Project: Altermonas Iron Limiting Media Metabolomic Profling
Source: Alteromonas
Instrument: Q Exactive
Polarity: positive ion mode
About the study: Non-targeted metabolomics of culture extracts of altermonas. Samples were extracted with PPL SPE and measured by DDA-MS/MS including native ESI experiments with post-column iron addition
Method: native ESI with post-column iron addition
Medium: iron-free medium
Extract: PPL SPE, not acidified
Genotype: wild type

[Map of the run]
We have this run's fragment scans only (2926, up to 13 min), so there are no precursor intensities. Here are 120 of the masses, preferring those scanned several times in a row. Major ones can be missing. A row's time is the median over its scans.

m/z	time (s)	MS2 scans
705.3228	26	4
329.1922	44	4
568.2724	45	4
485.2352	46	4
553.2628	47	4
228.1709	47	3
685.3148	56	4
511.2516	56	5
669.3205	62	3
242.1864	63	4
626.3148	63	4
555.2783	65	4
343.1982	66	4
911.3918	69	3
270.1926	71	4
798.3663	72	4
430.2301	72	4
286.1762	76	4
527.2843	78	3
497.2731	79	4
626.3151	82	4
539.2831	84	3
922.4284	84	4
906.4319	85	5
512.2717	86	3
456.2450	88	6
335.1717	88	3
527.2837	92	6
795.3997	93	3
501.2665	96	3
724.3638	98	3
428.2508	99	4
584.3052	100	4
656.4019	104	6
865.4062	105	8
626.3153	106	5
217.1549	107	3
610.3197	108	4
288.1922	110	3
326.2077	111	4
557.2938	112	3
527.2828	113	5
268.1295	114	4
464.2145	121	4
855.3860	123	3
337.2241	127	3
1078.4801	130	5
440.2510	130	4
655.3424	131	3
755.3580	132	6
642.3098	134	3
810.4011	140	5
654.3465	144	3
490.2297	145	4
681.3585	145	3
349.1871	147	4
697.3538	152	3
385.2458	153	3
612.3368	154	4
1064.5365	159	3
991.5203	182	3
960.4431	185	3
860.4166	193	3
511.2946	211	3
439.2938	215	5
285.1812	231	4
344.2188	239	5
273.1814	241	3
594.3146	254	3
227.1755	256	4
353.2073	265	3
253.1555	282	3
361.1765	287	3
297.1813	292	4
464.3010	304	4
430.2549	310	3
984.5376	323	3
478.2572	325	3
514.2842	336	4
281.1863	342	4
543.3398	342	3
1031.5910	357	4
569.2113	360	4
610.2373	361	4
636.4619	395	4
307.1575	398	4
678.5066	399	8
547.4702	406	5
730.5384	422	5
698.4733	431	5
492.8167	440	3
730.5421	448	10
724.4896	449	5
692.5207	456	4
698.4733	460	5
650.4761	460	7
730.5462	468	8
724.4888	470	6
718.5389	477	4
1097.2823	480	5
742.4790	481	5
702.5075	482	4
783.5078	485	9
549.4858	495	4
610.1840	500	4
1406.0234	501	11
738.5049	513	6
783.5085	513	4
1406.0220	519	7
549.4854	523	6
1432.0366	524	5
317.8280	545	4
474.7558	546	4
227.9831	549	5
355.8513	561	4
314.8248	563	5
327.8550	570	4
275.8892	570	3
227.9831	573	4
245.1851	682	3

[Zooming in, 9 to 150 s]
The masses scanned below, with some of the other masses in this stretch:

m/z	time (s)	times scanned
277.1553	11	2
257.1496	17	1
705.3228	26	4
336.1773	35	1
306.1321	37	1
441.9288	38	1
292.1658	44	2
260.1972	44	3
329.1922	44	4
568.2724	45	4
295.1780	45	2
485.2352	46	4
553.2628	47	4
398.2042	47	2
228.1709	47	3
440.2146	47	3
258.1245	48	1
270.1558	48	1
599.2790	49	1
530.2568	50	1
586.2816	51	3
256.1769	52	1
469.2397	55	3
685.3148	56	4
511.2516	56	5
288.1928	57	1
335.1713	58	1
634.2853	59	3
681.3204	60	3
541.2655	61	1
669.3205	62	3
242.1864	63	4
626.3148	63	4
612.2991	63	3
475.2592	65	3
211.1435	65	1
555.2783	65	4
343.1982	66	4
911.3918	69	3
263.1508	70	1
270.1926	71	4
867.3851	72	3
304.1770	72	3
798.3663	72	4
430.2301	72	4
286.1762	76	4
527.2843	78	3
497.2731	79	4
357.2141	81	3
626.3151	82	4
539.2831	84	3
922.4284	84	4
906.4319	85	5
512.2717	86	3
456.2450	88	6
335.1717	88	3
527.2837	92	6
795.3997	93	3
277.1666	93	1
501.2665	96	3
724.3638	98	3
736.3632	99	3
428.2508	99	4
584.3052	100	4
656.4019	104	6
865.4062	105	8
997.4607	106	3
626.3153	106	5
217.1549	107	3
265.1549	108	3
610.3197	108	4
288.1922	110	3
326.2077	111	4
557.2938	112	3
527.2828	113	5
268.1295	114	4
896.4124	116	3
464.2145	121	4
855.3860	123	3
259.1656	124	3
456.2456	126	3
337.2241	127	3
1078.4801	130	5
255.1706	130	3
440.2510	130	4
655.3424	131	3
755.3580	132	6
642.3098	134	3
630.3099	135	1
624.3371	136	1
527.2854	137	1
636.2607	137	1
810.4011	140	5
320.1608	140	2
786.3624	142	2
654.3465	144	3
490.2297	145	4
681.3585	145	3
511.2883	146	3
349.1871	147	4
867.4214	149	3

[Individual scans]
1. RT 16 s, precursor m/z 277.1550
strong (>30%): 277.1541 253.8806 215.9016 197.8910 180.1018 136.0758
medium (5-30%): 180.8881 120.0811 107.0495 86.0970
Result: The ion is C15H21N2O3+. Estimated probability 1.00. Class: Carboxylic acids and derivatives.
Peaks:
  86.0970 = C5H12N+
  107.0495 = C7H7O+
  120.0811 = C8H10N+
  136.0758 = C8H10NO+
  180.1018 = C10H14NO2+ (loss of C5H7NO)
  277.1541 = precursor

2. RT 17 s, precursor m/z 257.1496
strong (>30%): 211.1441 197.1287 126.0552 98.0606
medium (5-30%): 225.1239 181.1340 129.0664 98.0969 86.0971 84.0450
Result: Best ion formula, uncertain: C12H21N2O4+. The call may need more than this one scan. Estimated probability 0.59.
Peaks:
  84.0450 = C4H6NO+
  86.0971 = C5H12N+
  98.0606 = C5H8NO+
  98.0969 = C6H12N+
  126.0552 = C6H8NO2+
  129.0664 = C5H9N2O2+
  181.1340 = C10H17N2O+ (loss of C2H4O3)
  197.1287 = C10H17N2O2+ (loss of C2H4O2)
  211.1441 = C11H19N2O2+ (loss of CH2O2)
  225.1239 = C11H17N2O3+ (loss of CH4O)

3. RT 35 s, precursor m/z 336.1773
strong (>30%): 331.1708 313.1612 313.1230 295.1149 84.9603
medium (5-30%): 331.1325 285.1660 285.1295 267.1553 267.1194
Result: Unknown.

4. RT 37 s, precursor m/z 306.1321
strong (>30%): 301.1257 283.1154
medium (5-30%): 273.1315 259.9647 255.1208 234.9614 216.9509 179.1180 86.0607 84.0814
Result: Small ions: 86.0607 C4H8NO+, 84.0814 C5H10N+.

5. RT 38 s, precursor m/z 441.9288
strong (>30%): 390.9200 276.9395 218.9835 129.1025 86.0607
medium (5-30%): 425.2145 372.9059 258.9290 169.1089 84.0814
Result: Small ions: 169.1089 C7H13N4O+, 129.1025 C6H13N2O+, 86.0607 C4H8NO+, 84.0814 C5H10N+.

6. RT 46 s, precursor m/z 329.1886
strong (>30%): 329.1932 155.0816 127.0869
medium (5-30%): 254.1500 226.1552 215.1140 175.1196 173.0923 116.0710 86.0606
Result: Small ions: 173.0923 C7H13N2O3+, 155.0816 C7H11N2O2+, 127.0869 C6H11N2O+, 116.0710 C5H10NO2+, 86.0606 C4H8NO+.

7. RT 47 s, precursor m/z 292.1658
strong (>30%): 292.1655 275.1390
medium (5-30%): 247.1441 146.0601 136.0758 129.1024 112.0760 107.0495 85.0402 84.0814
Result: The ion is C15H22N3O3+. Estimated probability 0.99.
Peaks:
  84.0814 = C5H10N+
  85.0402 = C3H5N2O+
  107.0495 = C7H7O+
  112.0760 = C6H10NO+
  129.1024 = C6H13N2O+
  136.0758 = C8H10NO+
  146.0601 = C9H8NO+
  247.1441 = C14H19N2O2+ (loss of CH3NO)
  275.1390 = C15H19N2O3+ (loss of NH3)
  292.1655 = precursor

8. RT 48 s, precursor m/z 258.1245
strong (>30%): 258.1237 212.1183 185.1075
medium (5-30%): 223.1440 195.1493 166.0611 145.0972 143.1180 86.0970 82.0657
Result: Likely formula C14H15N3O2 ([M+H]+, ion C14H16N3O2+). Estimated probability 0.99. Class: Carboxylic acids and derivatives.
Peaks:
  82.0657 = C5H8N+
  166.0611 = C7H8N3O2+ (loss of C7H8)
  185.1075 = C12H13N2+ (loss of C2H3NO2)
  212.1183 = C13H14N3+ (loss of CH2O2)
  258.1237 = precursor

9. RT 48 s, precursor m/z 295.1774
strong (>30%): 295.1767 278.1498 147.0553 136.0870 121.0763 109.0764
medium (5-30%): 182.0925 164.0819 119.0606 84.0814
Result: Likely formula C14H22N4O3 ([M+H]+, ion C14H23N4O3+). Estimated probability 0.93. Class: Carboxylic acids and derivatives.
Peaks:
  84.0814 = C5H10N+
  109.0764 = C6H9N2+
  119.0606 = C7H7N2+
  121.0763 = C7H9N2+
  136.0870 = C7H10N3+
  147.0553 = C8H7N2O+
  164.0819 = C8H10N3O+
  182.0925 = C8H12N3O2+
  278.1498 = C14H20N3O3+ (loss of NH3)
  295.1767 = precursor

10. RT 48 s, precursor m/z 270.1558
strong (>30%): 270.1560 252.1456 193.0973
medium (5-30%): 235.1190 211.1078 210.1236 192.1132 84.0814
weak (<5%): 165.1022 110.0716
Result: Likely formula C11H19N5O3 ([M+H]+, ion C11H20N5O3+). Estimated probability 0.92.
Peaks:
  84.0814 = C5H10N+
  110.0716 = C5H8N3+
  165.1022 = C9H13N2O+
  192.1132 = C10H14N3O+ (loss of CH6N2O2)
  193.0973 = C10H13N2O2+ (loss of CH7N3O)
  210.1236 = C10H16N3O2+ (loss of CH4N2O)
  211.1078 = C10H15N2O3+ (loss of CH5N3)
  235.1190 = C11H15N4O2+ (loss of H2O + NH3)
  252.1456 = C11H18N5O2+ (loss of H2O)
  270.1560 = precursor
Chance of each structure for C11H19N5O3 [M+H]+:
  N=C(N)NCCCC1NC(=O)C2(O)CCCN2C1=O (in silico) (16%)
  N=C(N)NCCCC1(O)NC(=O)C2CCCN2C1=O (in silico) (3%)
  other (81%)

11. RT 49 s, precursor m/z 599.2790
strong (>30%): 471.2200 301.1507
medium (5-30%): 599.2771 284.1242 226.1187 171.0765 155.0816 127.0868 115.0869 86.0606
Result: Likely formula C24H38N8O10 ([M+H]+, ion C24H39N8O10+). Estimated probability 0.93. Class: Polypeptides.
Peaks:
  86.0606 = C4H8NO+
  115.0869 = C5H11N2O+
  127.0868 = C6H11N2O+
  155.0816 = C7H11N2O2+
  171.0765 = C7H11N2O3+
  226.1187 = C10H16N3O3+
  284.1242 = C12H18N3O5+
  471.2200 = C19H31N6O8+
  599.2771 = precursor

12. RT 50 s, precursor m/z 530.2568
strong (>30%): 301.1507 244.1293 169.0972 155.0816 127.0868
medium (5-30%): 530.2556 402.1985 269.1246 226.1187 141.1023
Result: Likely formula C21H35N7O9 ([M+H]+, ion C21H36N7O9+). Estimated probability 0.97.
Peaks:
  127.0868 = C6H11N2O+
  141.1023 = C7H13N2O+
  155.0816 = C7H11N2O2+
  169.0972 = C8H13N2O2+
  226.1187 = C10H16N3O3+
  244.1293 = C10H18N3O4+
  269.1246 = C11H17N4O4+
  402.1985 = C16H28N5O7+
  530.2556 = precursor

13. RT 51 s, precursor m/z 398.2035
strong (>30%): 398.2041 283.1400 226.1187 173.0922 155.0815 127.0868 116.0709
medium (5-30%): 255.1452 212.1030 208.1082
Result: Likely formula C17H27N5O6 ([M+H]+, ion C17H28N5O6+). Estimated probability 1.00.
Peaks:
  116.0709 = C5H10NO2+
  127.0868 = C6H11N2O+
  155.0815 = C7H11N2O2+
  173.0922 = C7H13N2O3+
  208.1082 = C10H14N3O2+
  212.1030 = C9H14N3O3+
  226.1187 = C10H16N3O3+
  255.1452 = C11H19N4O3+
  283.1400 = C12H19N4O4+
  398.2041 = precursor
Chance of each structure for C17H27N5O6 [M+H]+:
  CC(NC(=O)C1CCCN1C(=O)CN)C(=O)NCC(=O)N1CCCC1C(=O)O (43%)
  other (57%)

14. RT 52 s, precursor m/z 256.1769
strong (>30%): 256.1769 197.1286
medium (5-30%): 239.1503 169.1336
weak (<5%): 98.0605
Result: Likely formula C11H21N5O2 ([M+H]+, ion C11H22N5O2+). Estimated probability 0.99.
Peaks:
  98.0605 = C5H8NO+
  169.1336 = C9H17N2O+ (loss of C2H5N3O)
  197.1286 = C10H17N2O2+ (loss of CH5N3)
  239.1503 = C11H19N4O2+ (loss of NH3)
  256.1769 = precursor
Chance of each structure for C11H21N5O2 [M+H]+:
  CC(C)C1NC(=O)C(CCCNC(=N)N)NC1=O (in silico) (15%)
  CC1CC(C(N)=O)NC(=O)C1CCCN=C(N)N (3%)
  CC1CC(NC(=O)CCCCN=C(N)N)C(=O)N1 (3%)
  other (79%)

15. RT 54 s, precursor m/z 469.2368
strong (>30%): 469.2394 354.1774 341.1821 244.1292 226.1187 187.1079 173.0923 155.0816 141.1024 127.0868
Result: Small ions: 173.0923 C7H13N2O3+, 155.0816 C7H11N2O2+, 141.1024 C7H13N2O+, 127.0868 C6H11N2O+.

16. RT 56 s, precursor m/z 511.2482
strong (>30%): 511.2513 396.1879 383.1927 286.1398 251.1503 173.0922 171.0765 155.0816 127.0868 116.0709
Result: Small ions: 173.0922 C7H13N2O3+, 171.0765 C7H11N2O3+, 155.0816 C7H11N2O2+, 127.0868 C6H11N2O+, 116.0709 C5H10NO2+.

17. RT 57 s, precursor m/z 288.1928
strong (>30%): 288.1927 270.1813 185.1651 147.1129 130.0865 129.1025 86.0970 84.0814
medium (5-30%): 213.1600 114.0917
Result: Best ion formula, uncertain: C13H26N3O4+. Estimated probability 0.59.
Peaks:
  84.0814 = C5H10N+
  86.0970 = C5H12N+
  114.0917 = C6H12NO+
  129.1025 = C6H13N2O+
  130.0865 = C6H12NO2+
  147.1129 = C6H15N2O2+
  185.1651 = C10H21N2O+
  213.1600 = C11H21N2O2+ (loss of C2H5NO2)
  270.1813 = C13H24N3O3+ (loss of H2O)
  288.1927 = precursor

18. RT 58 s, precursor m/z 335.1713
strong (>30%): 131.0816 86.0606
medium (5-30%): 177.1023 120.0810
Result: Tentative formulas, best first: C16H23N4O4+ 0.76. The first would be C16H22N4O4 as [M+H]+. Under C16H23N4O4+: peaks explained: 177.1023 C10H13N2O+, 131.0816 C5H11N2O2+, 120.0810 C8H10N+, 86.0606 C4H8NO+.

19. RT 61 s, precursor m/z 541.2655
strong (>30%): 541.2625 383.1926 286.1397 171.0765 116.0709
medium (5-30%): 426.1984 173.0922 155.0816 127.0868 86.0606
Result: Tentative formulas, best first: C28H37N4O7+ 0.10. Small ions: 173.0922 C7H13N2O3+, 171.0765 C7H11N2O3+, 155.0816 C7H11N2O2+, 127.0868 C6H11N2O+, 116.0709 C5H10NO2+, 86.0606 C4H8NO+.

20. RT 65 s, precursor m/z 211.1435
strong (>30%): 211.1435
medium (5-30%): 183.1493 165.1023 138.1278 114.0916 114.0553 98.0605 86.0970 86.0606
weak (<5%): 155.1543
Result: Likely formula C11H18N2O2 ([M+H]+, ion C11H19N2O2+). Estimated probability 0.72.
Peaks:
  86.0606 = C4H8NO+
  86.0970 = C5H12N+
  98.0605 = C5H8NO+
  114.0553 = C5H8NO2+ (loss of C6H11N)
  114.0916 = C6H12NO+ (loss of C5H7NO)
  138.1278 = C9H16N+ (loss of C2H3NO2)
  155.1543 = C9H19N2+ (loss of C2O2)
  165.1023 = C9H13N2O+ (loss of C2H6O)
  183.1493 = C10H19N2O+ (loss of CO)
  211.1435 = precursor

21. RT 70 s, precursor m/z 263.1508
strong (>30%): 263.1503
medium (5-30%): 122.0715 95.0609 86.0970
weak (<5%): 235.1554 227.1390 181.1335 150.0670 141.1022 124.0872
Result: Tentative formulas, best first: C13H19N4O2+ 0.37. Mass differences fit CO to 235.1554. Small ions: 141.1022 C7H13N2O+, 124.0872 C6H10N3+, 122.0715 C6H8N3+, 95.0609 C5H7N2+, 86.0970 C5H12N+.

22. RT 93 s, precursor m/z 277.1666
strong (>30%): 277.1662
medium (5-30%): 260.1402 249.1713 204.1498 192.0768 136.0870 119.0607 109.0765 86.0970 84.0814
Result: Level 4: C14H20N4O2 | [M+H]+.
Peaks:
  84.0814 = C5H10N+
  86.0970 = C5H12N+
  109.0765 = C6H9N2+
  119.0607 = C7H7N2+
  136.0870 = C7H10N3+
  192.0768 = C9H10N3O2+ (loss of C5H11N)
  204.1498 = C12H18N3+ (loss of C2H3NO2)
  249.1713 = C13H21N4O+ (loss of CO)
  260.1402 = C14H18N3O2+ (loss of NH3)
  277.1662 = precursor

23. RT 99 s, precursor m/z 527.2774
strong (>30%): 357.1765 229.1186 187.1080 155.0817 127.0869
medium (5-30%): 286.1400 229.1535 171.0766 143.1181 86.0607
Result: Small ions: 171.0766 C7H11N2O3+, 155.0817 C7H11N2O2+, 143.1181 C7H15N2O+, 127.0869 C6H11N2O+, 86.0607 C4H8NO+.

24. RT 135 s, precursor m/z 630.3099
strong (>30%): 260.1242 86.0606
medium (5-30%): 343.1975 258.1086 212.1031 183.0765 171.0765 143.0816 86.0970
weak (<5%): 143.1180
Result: Likely formula C26H43N7O11 ([M+H]+, ion C26H44N7O11+). Estimated probability 0.81.
Peaks:
  86.0606 = C4H8NO+
  86.0970 = C5H12N+
  143.0816 = C6H11N2O2+
  143.1180 = C7H15N2O+
  171.0765 = C7H11N2O3+
  183.0765 = C8H11N2O3+
  212.1031 = C9H14N3O3+
  258.1086 = C10H16N3O5+
  260.1242 = C10H18N3O5+

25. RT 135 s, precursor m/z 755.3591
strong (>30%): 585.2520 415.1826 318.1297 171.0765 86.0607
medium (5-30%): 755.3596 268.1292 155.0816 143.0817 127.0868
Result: Small ions: 171.0765 C7H11N2O3+, 155.0816 C7H11N2O2+, 143.0817 C6H11N2O2+, 127.0868 C6H11N2O+, 86.0607 C4H8NO+.

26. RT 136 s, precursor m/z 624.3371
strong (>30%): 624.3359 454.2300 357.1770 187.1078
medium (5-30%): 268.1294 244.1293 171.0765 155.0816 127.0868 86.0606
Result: Likely formula C28H45N7O9 ([M+H]+, ion C28H46N7O9+). Estimated probability 0.71.
Peaks:
  86.0606 = C4H8NO+
  127.0868 = C6H11N2O+
  155.0816 = C7H11N2O2+
  171.0765 = C7H11N2O3+
  187.1078 = C8H15N2O3+
  244.1293 = C10H18N3O4+
  268.1294 = C12H18N3O4+
  357.1770 = C15H25N4O6+
  454.2300 = C20H32N5O7+
  624.3359 = precursor

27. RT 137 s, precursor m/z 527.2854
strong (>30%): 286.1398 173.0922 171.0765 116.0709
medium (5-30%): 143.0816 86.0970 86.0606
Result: Best ion formula, uncertain: C23H39N6O8+. Estimated probability 0.73.
Peaks:
  86.0606 = C4H8NO+
  86.0970 = C5H12N+
  116.0709 = C5H10NO2+
  143.0816 = C6H11N2O2+
  171.0765 = C7H11N2O3+
  173.0922 = C7H13N2O3+
  286.1398 = C12H20N3O5+

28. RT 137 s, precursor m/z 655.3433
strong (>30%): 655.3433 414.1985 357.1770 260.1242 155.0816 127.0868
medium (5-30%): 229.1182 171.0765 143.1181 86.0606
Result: Best ion formula, uncertain: C28H47N8O10+. Estimated probability 0.58.
Peaks:
  86.0606 = C4H8NO+
  127.0868 = C6H11N2O+
  143.1181 = C7H15N2O+
  155.0816 = C7H11N2O2+
  171.0765 = C7H11N2O3+
  229.1182 = C10H17N2O4+
  260.1242 = C10H18N3O5+
  414.1985 = C17H28N5O7+
  655.3433 = precursor

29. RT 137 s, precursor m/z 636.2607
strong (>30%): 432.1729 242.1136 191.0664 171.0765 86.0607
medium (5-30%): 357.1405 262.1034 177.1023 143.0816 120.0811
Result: Tentative formulas, best first: C26H42N3O15+ 0.12. Small ions: 171.0765 C7H11N2O3+, 143.0816 C6H11N2O2+, 120.0811 C8H10N+, 86.0607 C4H8NO+.

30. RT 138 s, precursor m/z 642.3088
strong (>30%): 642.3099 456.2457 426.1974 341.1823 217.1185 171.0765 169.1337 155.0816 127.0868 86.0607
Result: Likely formula C27H43N7O11 ([M+H]+, ion C27H44N7O11+). Estimated probability 0.81.
Peaks:
  86.0607 = C4H8NO+
  127.0868 = C6H11N2O+
  155.0816 = C7H11N2O2+
  169.1337 = C9H17N2O+
  171.0765 = C7H11N2O3+
  217.1185 = C9H17N2O4+
  642.3099 = precursor

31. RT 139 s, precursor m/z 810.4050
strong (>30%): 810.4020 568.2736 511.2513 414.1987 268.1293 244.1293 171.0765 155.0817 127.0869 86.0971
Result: Small ions: 171.0765 C7H11N2O3+, 155.0817 C7H11N2O2+, 127.0869 C6H11N2O+, 86.0971 C5H12N+.

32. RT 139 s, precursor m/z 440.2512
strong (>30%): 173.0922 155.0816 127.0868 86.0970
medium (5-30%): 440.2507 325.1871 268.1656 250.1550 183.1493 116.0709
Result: [M+H]+ of C20H33N5O6; a weak lead is CC(C)CC(NC(=O)C1CCCN1C(=O)CN)C(=O)NCC(=O)N1CCCC1C(=O)O or something close to it. Estimated probability 0.56. Class: Polypeptides.
Peaks:
  86.0970 = C5H12N+
  116.0709 = C5H10NO2+
  127.0868 = C6H11N2O+
  155.0816 = C7H11N2O2+
  173.0922 = C7H13N2O3+
  183.1493 = C10H19N2O+
  250.1550 = C13H20N3O2+
  268.1656 = C13H22N3O3+
  325.1871 = C15H25N4O4+
  440.2507 = precursor

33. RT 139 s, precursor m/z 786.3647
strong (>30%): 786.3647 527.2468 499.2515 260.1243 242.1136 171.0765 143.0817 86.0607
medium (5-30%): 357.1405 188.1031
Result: Small ions: 171.0765 C7H11N2O3+, 143.0817 C6H11N2O2+, 86.0607 C4H8NO+.

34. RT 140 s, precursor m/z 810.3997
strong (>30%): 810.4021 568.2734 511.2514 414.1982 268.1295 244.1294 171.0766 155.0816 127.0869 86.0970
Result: Small ions: 171.0766 C7H11N2O3+, 155.0816 C7H11N2O2+, 127.0869 C6H11N2O+, 86.0970 C5H12N+.

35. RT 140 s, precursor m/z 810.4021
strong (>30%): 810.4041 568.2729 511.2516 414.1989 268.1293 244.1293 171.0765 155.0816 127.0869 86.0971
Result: Small ions: 171.0765 C7H11N2O3+, 155.0816 C7H11N2O2+, 127.0869 C6H11N2O+, 86.0971 C5H12N+.

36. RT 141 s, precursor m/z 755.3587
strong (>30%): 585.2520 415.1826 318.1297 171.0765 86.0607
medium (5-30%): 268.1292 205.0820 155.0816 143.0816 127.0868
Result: Small ions: 171.0765 C7H11N2O3+, 155.0816 C7H11N2O2+, 143.0816 C6H11N2O2+, 127.0868 C6H11N2O+, 86.0607 C4H8NO+.

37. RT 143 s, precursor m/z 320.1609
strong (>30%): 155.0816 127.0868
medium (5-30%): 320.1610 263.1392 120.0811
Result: [M+H]+ of C16H21N3O4; probably Gly-Pro-Phe, NCC(=O)N1CCCC1C(=O)NC(Cc1ccccc1)C(=O)O or a near isomer. Estimated probability 0.74. Class: Polypeptides.
Peaks:
  120.0811 = C8H10N+
  127.0868 = C6H11N2O+
  155.0816 = C7H11N2O2+
  263.1392 = C14H19N2O3+ (loss of C2H3NO)
  320.1610 = precursor

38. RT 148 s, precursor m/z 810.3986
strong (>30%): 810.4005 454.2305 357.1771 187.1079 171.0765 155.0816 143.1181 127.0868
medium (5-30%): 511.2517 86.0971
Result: Best ion formula, uncertain: C35H56N9O13+. Estimated probability 0.56.
Peaks:
  86.0971 = C5H12N+
  127.0868 = C6H11N2O+
  143.1181 = C7H15N2O+
  155.0816 = C7H11N2O2+
  171.0765 = C7H11N2O3+
  187.1079 = C8H15N2O3+
  810.4005 = precursor

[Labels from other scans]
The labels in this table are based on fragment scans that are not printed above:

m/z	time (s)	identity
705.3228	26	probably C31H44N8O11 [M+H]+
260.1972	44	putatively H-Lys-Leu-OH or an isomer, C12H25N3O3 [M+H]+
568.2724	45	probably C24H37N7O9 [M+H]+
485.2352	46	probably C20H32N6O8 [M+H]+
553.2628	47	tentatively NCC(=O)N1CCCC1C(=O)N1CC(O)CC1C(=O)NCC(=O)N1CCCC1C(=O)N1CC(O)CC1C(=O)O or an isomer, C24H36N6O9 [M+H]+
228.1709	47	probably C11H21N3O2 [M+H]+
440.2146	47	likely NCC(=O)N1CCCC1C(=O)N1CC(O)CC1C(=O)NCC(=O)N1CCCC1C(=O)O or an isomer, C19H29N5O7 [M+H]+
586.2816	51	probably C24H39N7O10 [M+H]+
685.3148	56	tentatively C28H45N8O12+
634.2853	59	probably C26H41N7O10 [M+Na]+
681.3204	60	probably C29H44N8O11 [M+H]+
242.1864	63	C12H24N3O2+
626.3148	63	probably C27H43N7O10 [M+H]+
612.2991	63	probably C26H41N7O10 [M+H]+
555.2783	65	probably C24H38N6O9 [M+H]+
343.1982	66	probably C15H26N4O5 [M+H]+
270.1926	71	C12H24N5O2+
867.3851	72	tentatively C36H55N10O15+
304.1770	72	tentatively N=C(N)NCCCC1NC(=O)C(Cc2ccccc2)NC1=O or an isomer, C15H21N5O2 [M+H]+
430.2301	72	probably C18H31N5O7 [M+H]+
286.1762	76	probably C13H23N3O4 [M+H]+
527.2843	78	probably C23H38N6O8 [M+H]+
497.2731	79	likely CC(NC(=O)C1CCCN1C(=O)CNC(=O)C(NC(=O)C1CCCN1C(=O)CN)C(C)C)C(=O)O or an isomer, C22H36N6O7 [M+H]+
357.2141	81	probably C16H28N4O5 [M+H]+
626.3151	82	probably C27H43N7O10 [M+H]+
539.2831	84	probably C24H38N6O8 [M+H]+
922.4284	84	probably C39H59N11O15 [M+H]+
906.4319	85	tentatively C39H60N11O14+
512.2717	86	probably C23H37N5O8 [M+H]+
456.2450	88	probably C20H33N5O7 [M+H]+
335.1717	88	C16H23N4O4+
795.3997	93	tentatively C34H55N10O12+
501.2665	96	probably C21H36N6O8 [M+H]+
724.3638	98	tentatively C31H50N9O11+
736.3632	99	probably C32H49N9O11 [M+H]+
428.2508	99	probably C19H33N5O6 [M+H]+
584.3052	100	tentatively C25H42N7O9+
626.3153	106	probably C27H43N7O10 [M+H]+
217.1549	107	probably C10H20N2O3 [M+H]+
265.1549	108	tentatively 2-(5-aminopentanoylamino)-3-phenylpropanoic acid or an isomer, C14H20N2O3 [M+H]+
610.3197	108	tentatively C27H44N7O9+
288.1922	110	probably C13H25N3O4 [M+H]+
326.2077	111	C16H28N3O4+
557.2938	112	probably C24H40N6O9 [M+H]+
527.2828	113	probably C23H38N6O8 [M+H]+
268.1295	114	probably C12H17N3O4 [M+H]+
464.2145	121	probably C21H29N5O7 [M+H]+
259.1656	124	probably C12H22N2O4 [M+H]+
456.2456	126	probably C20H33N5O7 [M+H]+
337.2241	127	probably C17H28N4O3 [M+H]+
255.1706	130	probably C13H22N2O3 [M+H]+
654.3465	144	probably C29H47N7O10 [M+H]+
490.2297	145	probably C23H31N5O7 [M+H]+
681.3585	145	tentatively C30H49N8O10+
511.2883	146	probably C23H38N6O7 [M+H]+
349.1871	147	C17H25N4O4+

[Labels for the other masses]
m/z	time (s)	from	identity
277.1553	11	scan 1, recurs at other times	C15H21N2O3+ (perhaps background, or a peak's tail)
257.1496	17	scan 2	tentatively C12H21N2O4+
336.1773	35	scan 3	unassigned
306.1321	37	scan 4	unassigned
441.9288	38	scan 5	unassigned
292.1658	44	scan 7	C15H22N3O3+
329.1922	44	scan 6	unassigned
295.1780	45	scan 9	probably C14H22N4O3 [M+H]+
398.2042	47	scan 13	probably C17H27N5O6 [M+H]+
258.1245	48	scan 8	probably C14H15N3O2 [M+H]+
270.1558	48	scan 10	probably C11H19N5O3 [M+H]+
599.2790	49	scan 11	probably C24H38N8O10 [M+H]+
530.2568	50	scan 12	probably C21H35N7O9 [M+H]+
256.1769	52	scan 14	probably C11H21N5O2 [M+H]+
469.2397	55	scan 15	unassigned
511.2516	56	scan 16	unassigned
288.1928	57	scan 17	tentatively C13H26N3O4+
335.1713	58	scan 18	unassigned
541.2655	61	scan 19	unassigned
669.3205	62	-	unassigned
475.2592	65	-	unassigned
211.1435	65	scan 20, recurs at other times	probably C11H18N2O2 [M+H]+ (perhaps background, or a peak's tail)
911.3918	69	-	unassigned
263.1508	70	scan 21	unassigned
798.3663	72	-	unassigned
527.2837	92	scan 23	unassigned
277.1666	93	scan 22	probably C14H20N4O2 [M+H]+
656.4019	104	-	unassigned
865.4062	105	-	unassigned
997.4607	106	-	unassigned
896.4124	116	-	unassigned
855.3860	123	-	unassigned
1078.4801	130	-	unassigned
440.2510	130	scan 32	tentatively CC(C)CC(NC(=O)C1CCCN1C(=O)CN)C(=O)NCC(=O)N1CCCC1C(=O)O or an isomer, C20H33N5O6 [M+H]+
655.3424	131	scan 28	tentatively C28H47N8O10+
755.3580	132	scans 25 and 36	unassigned
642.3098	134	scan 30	probably C27H43N7O11 [M+H]+
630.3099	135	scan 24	probably C26H43N7O11 [M+H]+
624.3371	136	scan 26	probably C28H45N7O9 [M+H]+
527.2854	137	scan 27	tentatively C23H39N6O8+
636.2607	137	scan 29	unassigned
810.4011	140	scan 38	tentatively C35H56N9O13+
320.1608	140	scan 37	likely Gly-Pro-Phe or an isomer, C16H21N3O4 [M+H]+
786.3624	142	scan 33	unassigned
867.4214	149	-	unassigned